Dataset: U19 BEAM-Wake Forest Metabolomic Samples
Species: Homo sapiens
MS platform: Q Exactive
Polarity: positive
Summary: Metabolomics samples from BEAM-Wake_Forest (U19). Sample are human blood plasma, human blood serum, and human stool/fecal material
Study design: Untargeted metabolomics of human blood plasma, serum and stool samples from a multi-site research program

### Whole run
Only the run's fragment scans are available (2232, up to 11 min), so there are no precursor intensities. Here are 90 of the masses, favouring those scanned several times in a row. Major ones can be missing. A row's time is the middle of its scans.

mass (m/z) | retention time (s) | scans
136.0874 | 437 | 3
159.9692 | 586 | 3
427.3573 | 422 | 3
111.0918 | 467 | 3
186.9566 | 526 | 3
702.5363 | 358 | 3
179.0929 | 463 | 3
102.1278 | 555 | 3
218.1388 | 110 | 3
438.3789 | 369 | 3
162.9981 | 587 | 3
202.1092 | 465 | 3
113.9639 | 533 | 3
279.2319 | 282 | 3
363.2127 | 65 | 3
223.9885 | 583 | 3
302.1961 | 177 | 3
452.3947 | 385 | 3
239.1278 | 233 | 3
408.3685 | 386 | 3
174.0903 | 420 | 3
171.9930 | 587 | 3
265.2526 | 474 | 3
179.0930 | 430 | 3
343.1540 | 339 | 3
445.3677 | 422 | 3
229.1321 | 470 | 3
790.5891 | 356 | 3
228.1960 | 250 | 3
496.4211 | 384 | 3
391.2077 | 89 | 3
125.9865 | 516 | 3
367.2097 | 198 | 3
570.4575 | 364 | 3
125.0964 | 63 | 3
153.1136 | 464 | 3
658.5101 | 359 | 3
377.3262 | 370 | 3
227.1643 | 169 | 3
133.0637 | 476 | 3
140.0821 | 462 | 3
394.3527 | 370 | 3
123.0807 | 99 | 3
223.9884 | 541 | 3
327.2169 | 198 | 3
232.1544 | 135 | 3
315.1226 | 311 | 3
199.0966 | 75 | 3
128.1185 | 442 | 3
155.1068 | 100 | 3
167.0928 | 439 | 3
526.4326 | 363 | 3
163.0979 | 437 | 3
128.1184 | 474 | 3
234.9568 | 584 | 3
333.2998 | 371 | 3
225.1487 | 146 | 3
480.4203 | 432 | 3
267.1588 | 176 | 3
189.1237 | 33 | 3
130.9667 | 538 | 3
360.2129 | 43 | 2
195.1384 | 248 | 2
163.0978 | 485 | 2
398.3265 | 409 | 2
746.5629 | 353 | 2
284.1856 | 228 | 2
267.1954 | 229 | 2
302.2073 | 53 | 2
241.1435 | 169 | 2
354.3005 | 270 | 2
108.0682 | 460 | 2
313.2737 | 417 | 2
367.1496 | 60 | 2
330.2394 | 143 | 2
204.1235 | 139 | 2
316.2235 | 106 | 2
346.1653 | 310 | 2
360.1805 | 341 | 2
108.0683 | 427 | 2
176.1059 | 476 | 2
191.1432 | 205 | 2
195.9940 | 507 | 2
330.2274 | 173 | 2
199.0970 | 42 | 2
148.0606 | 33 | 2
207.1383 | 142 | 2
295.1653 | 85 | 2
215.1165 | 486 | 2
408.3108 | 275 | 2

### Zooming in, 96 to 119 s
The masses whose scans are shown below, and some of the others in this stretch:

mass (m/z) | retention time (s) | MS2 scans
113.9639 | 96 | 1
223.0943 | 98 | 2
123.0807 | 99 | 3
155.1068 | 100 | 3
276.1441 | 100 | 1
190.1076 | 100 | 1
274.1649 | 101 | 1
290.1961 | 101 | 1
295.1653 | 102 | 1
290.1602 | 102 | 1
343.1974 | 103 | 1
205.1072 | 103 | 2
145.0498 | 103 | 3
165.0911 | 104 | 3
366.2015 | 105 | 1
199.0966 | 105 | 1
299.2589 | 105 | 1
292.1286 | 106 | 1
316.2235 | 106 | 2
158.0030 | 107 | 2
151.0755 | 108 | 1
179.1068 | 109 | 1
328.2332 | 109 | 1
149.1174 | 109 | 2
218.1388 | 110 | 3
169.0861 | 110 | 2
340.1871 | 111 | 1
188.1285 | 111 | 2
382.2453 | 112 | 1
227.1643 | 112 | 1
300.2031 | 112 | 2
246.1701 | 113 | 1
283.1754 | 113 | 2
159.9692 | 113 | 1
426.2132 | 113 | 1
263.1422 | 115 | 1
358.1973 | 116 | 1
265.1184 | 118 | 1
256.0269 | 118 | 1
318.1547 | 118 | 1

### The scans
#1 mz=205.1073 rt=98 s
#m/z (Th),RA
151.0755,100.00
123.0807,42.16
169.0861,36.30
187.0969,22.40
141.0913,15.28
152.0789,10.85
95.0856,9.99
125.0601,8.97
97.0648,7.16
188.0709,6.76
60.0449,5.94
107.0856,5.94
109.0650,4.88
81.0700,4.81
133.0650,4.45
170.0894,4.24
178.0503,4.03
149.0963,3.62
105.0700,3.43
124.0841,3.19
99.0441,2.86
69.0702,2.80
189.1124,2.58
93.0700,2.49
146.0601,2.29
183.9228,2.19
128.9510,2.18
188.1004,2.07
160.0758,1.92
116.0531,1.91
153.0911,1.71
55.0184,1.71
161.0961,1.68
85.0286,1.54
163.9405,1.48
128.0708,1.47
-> Ion C9H17O5+, likely [M+H]+ of C9H16O5; structure open.
Assigned peaks:
  81.0700: C6H9+
  95.0856: C7H11+
  97.0648: C6H9O+
  107.0856: C8H11+
  109.0650: C7H9O+
  123.0807: C8H11O+
  125.0601: C7H9O2+
  133.0650: C9H9O+
  141.0913: C8H13O2+
  151.0755: C9H11O2+
  169.0861: C9H13O3+
  187.0969: C9H15O4+

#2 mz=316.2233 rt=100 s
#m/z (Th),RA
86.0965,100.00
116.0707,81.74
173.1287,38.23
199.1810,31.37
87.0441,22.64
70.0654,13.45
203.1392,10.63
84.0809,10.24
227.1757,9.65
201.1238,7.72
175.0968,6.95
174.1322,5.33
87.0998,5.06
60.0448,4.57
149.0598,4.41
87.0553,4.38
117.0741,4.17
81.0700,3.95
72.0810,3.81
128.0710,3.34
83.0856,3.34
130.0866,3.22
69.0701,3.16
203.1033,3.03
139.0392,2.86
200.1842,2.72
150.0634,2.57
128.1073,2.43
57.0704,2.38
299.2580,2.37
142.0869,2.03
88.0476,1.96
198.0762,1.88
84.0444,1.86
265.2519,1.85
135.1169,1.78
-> Ion C15H30N3O4+, likely [M+H]+ of C15H29N3O4; structure open.
Assigned peaks:
  60.0448: C2H6NO+
  70.0654: C4H8N+
  84.0809: C5H10N+
  86.0965: C5H12N+
  87.0441: C4H7O2+
  87.0553: C3H7N2O+
  116.0707: C5H10NO2+
  149.0598: C9H9O2+
  173.1287: C8H17N2O2+
  175.0968: C8H15O4+
  199.1810: C11H23N2O+
  201.1238: C9H17N2O3+
  203.1392: C9H19N2O3+
  227.1757: C12H23N2O2+

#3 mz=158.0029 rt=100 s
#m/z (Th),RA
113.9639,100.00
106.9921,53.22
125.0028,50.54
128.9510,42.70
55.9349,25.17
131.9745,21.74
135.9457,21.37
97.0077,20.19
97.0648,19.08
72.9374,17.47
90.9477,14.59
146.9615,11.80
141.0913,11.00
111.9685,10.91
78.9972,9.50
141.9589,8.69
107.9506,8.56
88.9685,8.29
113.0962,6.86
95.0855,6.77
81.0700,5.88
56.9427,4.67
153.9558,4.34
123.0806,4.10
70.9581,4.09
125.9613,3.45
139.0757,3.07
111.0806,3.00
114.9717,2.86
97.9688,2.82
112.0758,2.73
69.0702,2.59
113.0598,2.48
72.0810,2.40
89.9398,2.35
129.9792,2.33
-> Probably not a sample metabolite as such: iron adduct ion, FeC5H10O2+.

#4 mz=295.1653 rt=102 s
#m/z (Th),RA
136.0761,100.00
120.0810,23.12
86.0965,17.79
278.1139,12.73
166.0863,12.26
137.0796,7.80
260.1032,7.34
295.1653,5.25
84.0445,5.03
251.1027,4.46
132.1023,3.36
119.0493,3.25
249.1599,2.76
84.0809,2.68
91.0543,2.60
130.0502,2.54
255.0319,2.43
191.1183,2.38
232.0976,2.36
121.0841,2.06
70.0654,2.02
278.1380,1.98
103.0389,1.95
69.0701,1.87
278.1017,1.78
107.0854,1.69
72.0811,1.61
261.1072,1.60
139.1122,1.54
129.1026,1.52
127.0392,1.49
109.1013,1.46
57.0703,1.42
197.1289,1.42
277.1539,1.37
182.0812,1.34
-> Level 3: C15H22N2O4 | [M+H]+ | H-Tyr-Leu-OH or isomer | CC(C)CC(NC(=O)C(N)Cc1ccc(O)cc1)C(=O)O. Belongs to Carboxylic acids and derivatives.
Assigned peaks:
  70.0654: C4H8N+
  72.0811: C4H10N+
  84.0445: C4H6NO+
  84.0809: C5H10N+
  86.0965: C5H12N+
  91.0543: C7H7+
  119.0493: C8H7O+
  120.0810: C8H10N+
  129.1026: C6H13N2O+
  132.1023: C6H14NO2+
  136.0761: C8H10NO+
  166.0863: C9H12NO2+
  249.1599: C14H21N2O2+
  295.1653: precursor

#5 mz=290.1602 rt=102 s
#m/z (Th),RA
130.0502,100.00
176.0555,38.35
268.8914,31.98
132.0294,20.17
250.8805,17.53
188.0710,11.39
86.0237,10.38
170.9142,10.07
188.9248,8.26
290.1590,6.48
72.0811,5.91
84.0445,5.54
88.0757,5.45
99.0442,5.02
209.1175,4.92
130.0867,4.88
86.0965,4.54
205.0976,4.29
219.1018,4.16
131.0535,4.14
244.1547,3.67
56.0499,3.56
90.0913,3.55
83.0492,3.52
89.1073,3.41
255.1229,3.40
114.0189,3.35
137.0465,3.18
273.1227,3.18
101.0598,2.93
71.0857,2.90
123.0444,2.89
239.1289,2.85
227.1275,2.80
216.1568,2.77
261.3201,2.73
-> Ion formula probably C13H24NO6+.
Assigned peaks:
  72.0811: C4H10N+
  84.0445: C4H6NO+
  86.0237: C3H4NO2+
  86.0965: C5H12N+
  88.0757: C4H10NO+
  99.0442: C5H7O2+
  130.0502: C5H8NO3+
  130.0867: C6H12NO2+
  132.0294: C4H6NO4+
  176.0555: C6H10NO5+
  188.0710: C11H10NO2+
  209.1175: C12H17O3+
  219.1018: C13H15O3+
  290.1590: precursor

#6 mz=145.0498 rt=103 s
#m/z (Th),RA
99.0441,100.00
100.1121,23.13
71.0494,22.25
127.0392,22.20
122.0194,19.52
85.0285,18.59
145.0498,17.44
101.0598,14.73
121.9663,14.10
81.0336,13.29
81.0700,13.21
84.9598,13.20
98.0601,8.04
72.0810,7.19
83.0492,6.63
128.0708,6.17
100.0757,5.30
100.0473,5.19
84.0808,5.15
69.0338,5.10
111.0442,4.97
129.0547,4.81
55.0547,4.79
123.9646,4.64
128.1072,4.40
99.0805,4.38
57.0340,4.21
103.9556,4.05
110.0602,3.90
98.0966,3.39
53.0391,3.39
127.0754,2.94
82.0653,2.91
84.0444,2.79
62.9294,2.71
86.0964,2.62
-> Ion formula C6H9O4+; adduct and structure open.
Assigned peaks:
  55.0547: C4H7+
  57.0340: C3H5O+
  69.0338: C4H5O+
  71.0494: C4H7O+
  81.0336: C5H5O+
  83.0492: C5H7O+
  85.0285: C4H5O2+
  99.0441: C5H7O2+
  101.0598: C5H9O2+
  127.0392: C6H7O3+
  145.0498: precursor

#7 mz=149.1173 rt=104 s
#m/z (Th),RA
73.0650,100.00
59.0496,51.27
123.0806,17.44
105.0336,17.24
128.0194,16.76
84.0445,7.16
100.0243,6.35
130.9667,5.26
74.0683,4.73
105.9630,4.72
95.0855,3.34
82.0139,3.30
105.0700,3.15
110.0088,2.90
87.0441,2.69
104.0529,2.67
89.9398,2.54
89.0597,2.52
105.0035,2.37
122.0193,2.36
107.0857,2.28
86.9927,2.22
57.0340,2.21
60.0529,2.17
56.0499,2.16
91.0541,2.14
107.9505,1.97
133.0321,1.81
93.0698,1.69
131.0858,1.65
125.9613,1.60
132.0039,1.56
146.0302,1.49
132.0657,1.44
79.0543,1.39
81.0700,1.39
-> Ion C7H17O3+, likely [M+H]+ of C7H16O3; structure open. Likely class: Organooxygen compounds.
Assigned peaks:
  59.0496: C3H7O+
  73.0650: C4H9O+

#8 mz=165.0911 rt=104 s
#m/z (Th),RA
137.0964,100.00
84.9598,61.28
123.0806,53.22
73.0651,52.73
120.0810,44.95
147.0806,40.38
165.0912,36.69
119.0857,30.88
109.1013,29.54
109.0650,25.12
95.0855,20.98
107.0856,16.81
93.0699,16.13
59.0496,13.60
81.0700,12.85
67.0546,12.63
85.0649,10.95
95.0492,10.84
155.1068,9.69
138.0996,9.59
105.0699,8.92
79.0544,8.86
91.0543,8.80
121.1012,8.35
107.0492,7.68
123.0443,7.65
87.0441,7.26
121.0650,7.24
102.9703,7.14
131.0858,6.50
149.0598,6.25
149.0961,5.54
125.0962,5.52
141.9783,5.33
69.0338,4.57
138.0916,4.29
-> Precursor loses H2O to 147.0806, CO to 137.0964, C2H2O to 123.0806, CH2O2 to 119.0857. Small ions: 149.0961 C10H13O+, 137.0964 C9H13O+, 131.0858 C10H11+, 125.0962 C8H13O+, 123.0806 C8H11O+, 123.0443 C7H7O2+, 121.1012 C9H13+, 121.0650 C8H9O+, 120.0810 C8H10N+, 119.0857 C9H11+, 109.1013 C8H13+, 109.0650 C7H9O+, 107.0856 C8H11+, 107.0492 C7H7O+, 105.0699 C8H9+, 95.0855 C7H11+, 95.0492 C6H7O+, 93.0699 C7H9+, 91.0543 C7H7+, 87.0441 C4H7O2+, 85.0649 C5H9O+, 81.0700 C6H9+, 79.0544 C6H7+, 73.0651 C4H9O+, 67.0546 C5H7+, 59.0496 C3H7O+.

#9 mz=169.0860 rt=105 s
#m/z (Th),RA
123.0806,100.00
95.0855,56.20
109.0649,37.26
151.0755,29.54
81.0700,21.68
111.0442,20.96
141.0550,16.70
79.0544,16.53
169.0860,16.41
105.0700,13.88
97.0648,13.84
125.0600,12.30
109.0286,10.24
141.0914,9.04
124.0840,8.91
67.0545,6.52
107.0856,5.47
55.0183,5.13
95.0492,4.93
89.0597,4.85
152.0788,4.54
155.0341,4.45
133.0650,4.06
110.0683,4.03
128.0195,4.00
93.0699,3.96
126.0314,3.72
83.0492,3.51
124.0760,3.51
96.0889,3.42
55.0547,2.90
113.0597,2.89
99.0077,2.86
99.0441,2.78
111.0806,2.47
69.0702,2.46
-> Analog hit: Terrein | CCCC1CC(=O)C(=O)C1=O | [M+H]+ | delta +14.0157 | +CH2. So [M+H]+ of C9H12O3. Treat the relationship as a lead only.
Assigned peaks:
  55.0183: C3H3O+
  55.0547: C4H7+
  67.0545: C5H7+
  69.0702: C5H9+
  79.0544: C6H7+
  81.0700: C6H9+
  83.0492: C5H7O+
  93.0699: C7H9+
  95.0492: C6H7O+
  95.0855: C7H11+
  97.0648: C6H9O+
  99.0077: C4H3O3+
  99.0441: C5H7O2+
  105.0700: C8H9+
  107.0856: C8H11+
  109.0286: C6H5O2+
  109.0649: C7H9O+
  111.0442: C6H7O2+
  111.0806: C7H11O+
  123.0806: C8H11O+
  125.0600: C7H9O2+
  133.0650: C9H9O+
  141.0914: C8H13O2+
  151.0755: C9H11O2+
  169.0860: precursor

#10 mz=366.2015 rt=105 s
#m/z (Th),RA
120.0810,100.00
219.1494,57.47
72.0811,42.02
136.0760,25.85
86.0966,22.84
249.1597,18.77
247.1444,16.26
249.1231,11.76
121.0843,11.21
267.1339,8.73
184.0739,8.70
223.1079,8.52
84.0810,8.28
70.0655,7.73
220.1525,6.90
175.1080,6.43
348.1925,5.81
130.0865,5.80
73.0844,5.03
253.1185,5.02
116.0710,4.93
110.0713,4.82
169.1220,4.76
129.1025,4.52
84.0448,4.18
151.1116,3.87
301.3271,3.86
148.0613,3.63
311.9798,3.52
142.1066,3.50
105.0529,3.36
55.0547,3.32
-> Ion C18H28N3O5+, likely [M+H]+ of C18H27N3O5; structure open. Likely class: Polypeptides.
Assigned peaks:
  70.0655: C4H8N+
  72.0811: C4H10N+
  84.0448: C4H6NO+
  84.0810: C5H10N+
  86.0966: C5H12N+
  110.0713: C5H8N3+
  116.0710: C5H10NO2+
  120.0810: C8H10N+
  129.1025: C6H13N2O+
  130.0865: C6H12NO2+
  136.0760: C8H10NO+
  169.1220: C10H17O2+
  175.1080: C7H15N2O3+
  219.1494: C13H19N2O+
  223.1079: C11H15N2O3+
  247.1444: C14H19N2O2+
  249.1231: C13H17N2O3+
  249.1597: C14H21N2O2+
  253.1185: C12H17N2O4+
  267.1339: C13H19N2O4+
  348.1925: C18H26N3O4+

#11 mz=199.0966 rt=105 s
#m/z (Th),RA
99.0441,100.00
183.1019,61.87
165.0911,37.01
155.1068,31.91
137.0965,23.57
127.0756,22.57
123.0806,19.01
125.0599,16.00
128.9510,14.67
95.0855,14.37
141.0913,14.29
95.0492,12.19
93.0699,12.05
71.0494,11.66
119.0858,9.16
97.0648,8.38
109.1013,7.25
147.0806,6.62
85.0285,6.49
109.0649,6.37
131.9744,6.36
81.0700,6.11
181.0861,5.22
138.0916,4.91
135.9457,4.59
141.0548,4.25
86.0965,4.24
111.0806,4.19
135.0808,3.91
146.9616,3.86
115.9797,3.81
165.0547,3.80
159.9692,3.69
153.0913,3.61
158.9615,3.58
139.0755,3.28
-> Ion formula probably C10H15O4+.
Assigned peaks:
  71.0494: C4H7O+
  81.0700: C6H9+
  85.0285: C4H5O2+
  93.0699: C7H9+
  95.0492: C6H7O+
  95.0855: C7H11+
  97.0648: C6H9O+
  99.0441: C5H7O2+
  109.0649: C7H9O+
  109.1013: C8H13+
  111.0806: C7H11O+
  119.0858: C9H11+
  123.0806: C8H11O+
  125.0599: C7H9O2+
  127.0756: C7H11O2+
  137.0965: C9H13O+
  141.0548: C7H9O3+
  141.0913: C8H13O2+
  155.1068: C9H15O2+
  181.0861: C10H13O3+

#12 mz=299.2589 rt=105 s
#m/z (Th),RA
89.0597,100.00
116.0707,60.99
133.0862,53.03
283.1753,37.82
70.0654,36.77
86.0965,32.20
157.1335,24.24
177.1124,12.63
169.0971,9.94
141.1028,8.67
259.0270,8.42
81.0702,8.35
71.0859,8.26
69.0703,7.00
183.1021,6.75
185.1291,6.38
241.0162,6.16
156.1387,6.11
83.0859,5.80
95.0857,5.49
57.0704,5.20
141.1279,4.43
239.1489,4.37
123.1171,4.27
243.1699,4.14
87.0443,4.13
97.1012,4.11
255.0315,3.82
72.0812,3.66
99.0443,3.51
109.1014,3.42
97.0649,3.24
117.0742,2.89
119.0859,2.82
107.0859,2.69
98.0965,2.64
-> Small ions: 133.0862 C6H13O3+, 95.0857 C7H11+, 89.0597 C4H9O2+, 86.0965 C5H12N+, 83.0859 C6H11+, 81.0702 C6H9+, 71.0859 C5H11+, 70.0654 C4H8N+, 69.0703 C5H9+, 57.0704 C4H9+.

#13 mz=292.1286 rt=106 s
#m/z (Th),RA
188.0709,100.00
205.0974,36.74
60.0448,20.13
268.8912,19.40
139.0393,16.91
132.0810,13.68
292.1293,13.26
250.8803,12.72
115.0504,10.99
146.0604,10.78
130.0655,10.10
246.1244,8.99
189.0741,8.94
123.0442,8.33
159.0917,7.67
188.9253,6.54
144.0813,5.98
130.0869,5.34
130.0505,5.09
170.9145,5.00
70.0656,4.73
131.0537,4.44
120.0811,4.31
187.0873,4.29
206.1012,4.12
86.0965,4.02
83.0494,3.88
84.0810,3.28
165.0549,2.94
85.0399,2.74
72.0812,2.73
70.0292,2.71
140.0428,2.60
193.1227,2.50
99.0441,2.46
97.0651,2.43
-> Likely NC(CO)C(=O)NC(Cc1c[nH]c2ccccc12)C(=O)O or a close isomer (C14H17N3O4, [M+H]+). Likely class: Carboxylic acids and derivatives.
Assigned peaks:
  60.0448: C2H6NO+
  70.0656: C4H8N+
  86.0965: C5H12N+
  115.0504: C4H7N2O2+
  120.0811: C8H10N+
  123.0442: C7H7O2+
  130.0505: C5H8NO3+
  130.0655: C9H8N+
  130.0869: C6H12NO2+
  132.0810: C9H10N+
  139.0393: C7H7O3+
  144.0813: C10H10N+
  146.0604: C9H8NO+
  159.0917: C10H11N2+
  187.0873: C11H11N2O+
  188.0709: C11H10NO2+
  205.0974: C11H13N2O2+
  246.1244: C13H16N3O2+
  292.1293: precursor

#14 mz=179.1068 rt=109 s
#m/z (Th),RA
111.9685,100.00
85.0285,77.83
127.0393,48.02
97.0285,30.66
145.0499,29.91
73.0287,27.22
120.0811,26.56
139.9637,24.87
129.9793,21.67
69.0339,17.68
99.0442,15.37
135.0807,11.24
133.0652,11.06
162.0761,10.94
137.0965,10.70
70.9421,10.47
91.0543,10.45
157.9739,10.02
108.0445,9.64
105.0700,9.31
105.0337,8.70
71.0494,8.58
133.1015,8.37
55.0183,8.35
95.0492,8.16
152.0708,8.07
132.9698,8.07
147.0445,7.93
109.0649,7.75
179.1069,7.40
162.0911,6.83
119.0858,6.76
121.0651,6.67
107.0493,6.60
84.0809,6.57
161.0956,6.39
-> Precursor loses C2H2O to 137.0965, C2H6O to 133.0652. Small ions: 137.0965 C9H13O+, 135.0807 C9H11O+, 133.1015 C10H13+, 121.0651 C8H9O+, 120.0811 C8H10N+, 119.0858 C9H11+, 109.0649 C7H9O+, 108.0445 C6H6NO+, 107.0493 C7H7O+, 105.0700 C8H9+, 99.0442 C5H7O2+, 97.0285 C5H5O2+, 95.0492 C6H7O+, 91.0543 C7H7+, 85.0285 C4H5O2+, 84.0809 C5H10N+, 73.0287 C3H5O2+, 71.0494 C4H7O+, 69.0339 C4H5O+, 55.0183 C3H3O+.

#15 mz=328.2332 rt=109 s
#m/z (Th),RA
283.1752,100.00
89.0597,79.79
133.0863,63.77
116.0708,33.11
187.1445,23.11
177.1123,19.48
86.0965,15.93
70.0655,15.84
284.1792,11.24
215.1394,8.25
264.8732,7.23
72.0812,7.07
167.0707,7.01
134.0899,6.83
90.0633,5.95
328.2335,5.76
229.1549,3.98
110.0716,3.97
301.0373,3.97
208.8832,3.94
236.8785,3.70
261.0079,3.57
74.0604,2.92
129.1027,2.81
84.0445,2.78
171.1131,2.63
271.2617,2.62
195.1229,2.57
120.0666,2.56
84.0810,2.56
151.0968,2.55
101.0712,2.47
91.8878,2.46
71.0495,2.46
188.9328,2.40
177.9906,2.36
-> Ion formula probably C14H34NO7+.
Assigned peaks:
  89.0597: C4H9O2+
  133.0863: C6H13O3+
  167.0707: C9H11O3+
  177.1123: C8H17O4+
  283.1752: C12H27O7+
  328.2335: precursor

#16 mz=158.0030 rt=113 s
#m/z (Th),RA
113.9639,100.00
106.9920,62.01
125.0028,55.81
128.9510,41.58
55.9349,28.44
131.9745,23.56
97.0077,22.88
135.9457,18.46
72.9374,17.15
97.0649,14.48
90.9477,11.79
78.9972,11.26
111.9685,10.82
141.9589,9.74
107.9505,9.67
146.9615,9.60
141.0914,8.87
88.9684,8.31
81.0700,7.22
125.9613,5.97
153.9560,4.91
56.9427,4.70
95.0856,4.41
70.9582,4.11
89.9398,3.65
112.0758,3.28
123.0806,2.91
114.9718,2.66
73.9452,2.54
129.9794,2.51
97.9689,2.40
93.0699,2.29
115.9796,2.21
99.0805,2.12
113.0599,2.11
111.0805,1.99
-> Probably not a sample metabolite as such: iron adduct ion, FeC5H10O2+.

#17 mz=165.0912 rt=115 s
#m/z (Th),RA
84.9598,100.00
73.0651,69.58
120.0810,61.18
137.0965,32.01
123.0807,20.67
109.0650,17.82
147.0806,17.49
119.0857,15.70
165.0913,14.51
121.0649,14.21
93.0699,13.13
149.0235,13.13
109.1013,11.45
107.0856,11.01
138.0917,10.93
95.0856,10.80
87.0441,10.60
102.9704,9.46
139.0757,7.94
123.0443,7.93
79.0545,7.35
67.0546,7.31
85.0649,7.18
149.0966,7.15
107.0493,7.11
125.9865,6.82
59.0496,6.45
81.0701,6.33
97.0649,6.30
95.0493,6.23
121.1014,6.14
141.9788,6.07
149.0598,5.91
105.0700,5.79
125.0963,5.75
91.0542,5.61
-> Precursor loses H2O to 147.0806, CO to 137.0965, C2H2O to 123.0807, CH2O2 to 119.0857. Small ions: 149.0966 C10H13O+, 139.0757 C8H11O2+, 137.0965 C9H13O+, 125.0963 C8H13O+, 123.0807 C8H11O+, 123.0443 C7H7O2+, 121.1014 C9H13+, 121.0649 C8H9O+, 120.0810 C8H10N+, 119.0857 C9H11+, 109.1013 C8H13+, 109.0650 C7H9O+, 107.0856 C8H11+, 107.0493 C7H7O+, 105.0700 C8H9+, 97.0649 C6H9O+, 95.0856 C7H11+, 95.0493 C6H7O+, 93.0699 C7H9+, 91.0542 C7H7+, 87.0441 C4H7O2+, 85.0649 C5H9O+, 81.0701 C6H9+, 79.0545 C6H7+, 73.0651 C4H9O+, 67.0546 C5H7+, 59.0496 C3H7O+.

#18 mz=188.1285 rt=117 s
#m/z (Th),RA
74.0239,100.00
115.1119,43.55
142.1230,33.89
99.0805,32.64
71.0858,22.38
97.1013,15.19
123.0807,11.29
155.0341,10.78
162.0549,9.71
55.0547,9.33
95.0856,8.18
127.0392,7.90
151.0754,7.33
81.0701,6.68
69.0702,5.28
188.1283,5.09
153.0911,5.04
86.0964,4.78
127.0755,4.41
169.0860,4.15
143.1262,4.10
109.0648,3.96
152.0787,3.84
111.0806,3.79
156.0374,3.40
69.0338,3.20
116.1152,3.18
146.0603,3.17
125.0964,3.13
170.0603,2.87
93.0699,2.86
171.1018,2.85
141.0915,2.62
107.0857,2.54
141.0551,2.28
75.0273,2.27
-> [M+H]+ of C9H17NO3; best candidate, uncertain: 2-amino-4-oxononanoic acid, CCCCCC(=O)CC(N)C(=O)O. Likely class: Carboxylic acids and derivatives.
Assigned peaks:
  55.0547: C4H7+
  69.0702: C5H9+
  71.0858: C5H11+
  74.0239: C2H4NO2+
  81.0701: C6H9+
  86.0964: C5H12N+
  95.0856: C7H11+
  97.1013: C7H13+
  99.0805: C6H11O+
  115.1119: C7H15O+
  123.0807: C8H11O+
  127.0755: C7H11O2+
  142.1230: C8H16NO+
  153.0911: C9H13O2+
  188.1283: precursor
Structure candidates for C9H17NO3 [M+H]+, most likely first:
  2-amino-4-oxononanoic acid, CCCCCC(=O)CC(N)C(=O)O, p=69%
  other, p=31%

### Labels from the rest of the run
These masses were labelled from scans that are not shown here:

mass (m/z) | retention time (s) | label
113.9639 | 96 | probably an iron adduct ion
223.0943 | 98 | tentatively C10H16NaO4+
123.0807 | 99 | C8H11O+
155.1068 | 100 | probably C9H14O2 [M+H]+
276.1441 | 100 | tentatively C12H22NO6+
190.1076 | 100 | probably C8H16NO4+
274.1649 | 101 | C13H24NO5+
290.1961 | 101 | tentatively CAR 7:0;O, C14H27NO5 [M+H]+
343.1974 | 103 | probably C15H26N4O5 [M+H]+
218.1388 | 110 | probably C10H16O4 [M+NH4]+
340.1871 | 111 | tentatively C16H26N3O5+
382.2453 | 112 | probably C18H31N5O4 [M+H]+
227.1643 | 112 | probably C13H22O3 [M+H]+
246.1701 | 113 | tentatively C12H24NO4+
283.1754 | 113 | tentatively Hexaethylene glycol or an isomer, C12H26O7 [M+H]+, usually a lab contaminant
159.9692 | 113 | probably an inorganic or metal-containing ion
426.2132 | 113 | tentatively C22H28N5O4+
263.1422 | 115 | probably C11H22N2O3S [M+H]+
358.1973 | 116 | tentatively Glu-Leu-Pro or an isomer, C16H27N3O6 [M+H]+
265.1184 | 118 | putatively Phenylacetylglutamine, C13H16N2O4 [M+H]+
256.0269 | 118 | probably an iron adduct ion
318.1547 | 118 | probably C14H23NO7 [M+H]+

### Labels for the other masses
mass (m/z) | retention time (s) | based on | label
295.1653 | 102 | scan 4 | tentatively H-Tyr-Leu-OH or an isomer, C15H22N2O4 [M+H]+
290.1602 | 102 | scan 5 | tentatively C13H24NO6+
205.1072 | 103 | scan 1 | probably C9H16O5 [M+H]+
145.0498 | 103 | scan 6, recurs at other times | C6H9O4+ (perhaps background, or a peak's tail)
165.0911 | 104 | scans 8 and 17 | no label
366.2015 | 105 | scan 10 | probably C18H27N3O5 [M+H]+
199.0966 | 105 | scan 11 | tentatively C10H15O4+
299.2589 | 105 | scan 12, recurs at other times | no label (perhaps background, or a peak's tail)
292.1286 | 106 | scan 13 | likely NC(CO)C(=O)NC(Cc1c[nH]c2ccccc12)C(=O)O or an isomer, C14H17N3O4 [M+H]+
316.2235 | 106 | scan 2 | probably C15H29N3O4 [M+H]+
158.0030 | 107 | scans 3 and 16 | probably an iron adduct ion
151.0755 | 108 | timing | probably [M+H-H2O]+ of the molecule that gives 169.0861 (C9H12O3)
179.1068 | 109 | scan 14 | no label
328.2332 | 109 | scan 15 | tentatively C14H34NO7+
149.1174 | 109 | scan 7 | probably C7H16O3 [M+H]+
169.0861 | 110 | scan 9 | probably C9H12O3 [M+H]+
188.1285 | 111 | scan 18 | tentatively 2-amino-4-oxononanoic acid, C9H17NO3 [M+H]+
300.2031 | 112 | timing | probably [M+NH4]+ of the molecule that gives 283.1754 (tentatively Hexaethylene glycol or an isomer), usually a lab contaminant

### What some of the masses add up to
- At 110 s, 2 masses probably come from one molecule, C9H12O3: 169.0861 [M+H]+ and 151.0755 [M+H-H2O]+.
- At 113 s, 2 masses probably come from one molecule, tentatively Hexaethylene glycol or an isomer (C12H26O7), usually a lab contaminant: 283.1754 [M+H]+ and 300.2031 [M+NH4]+.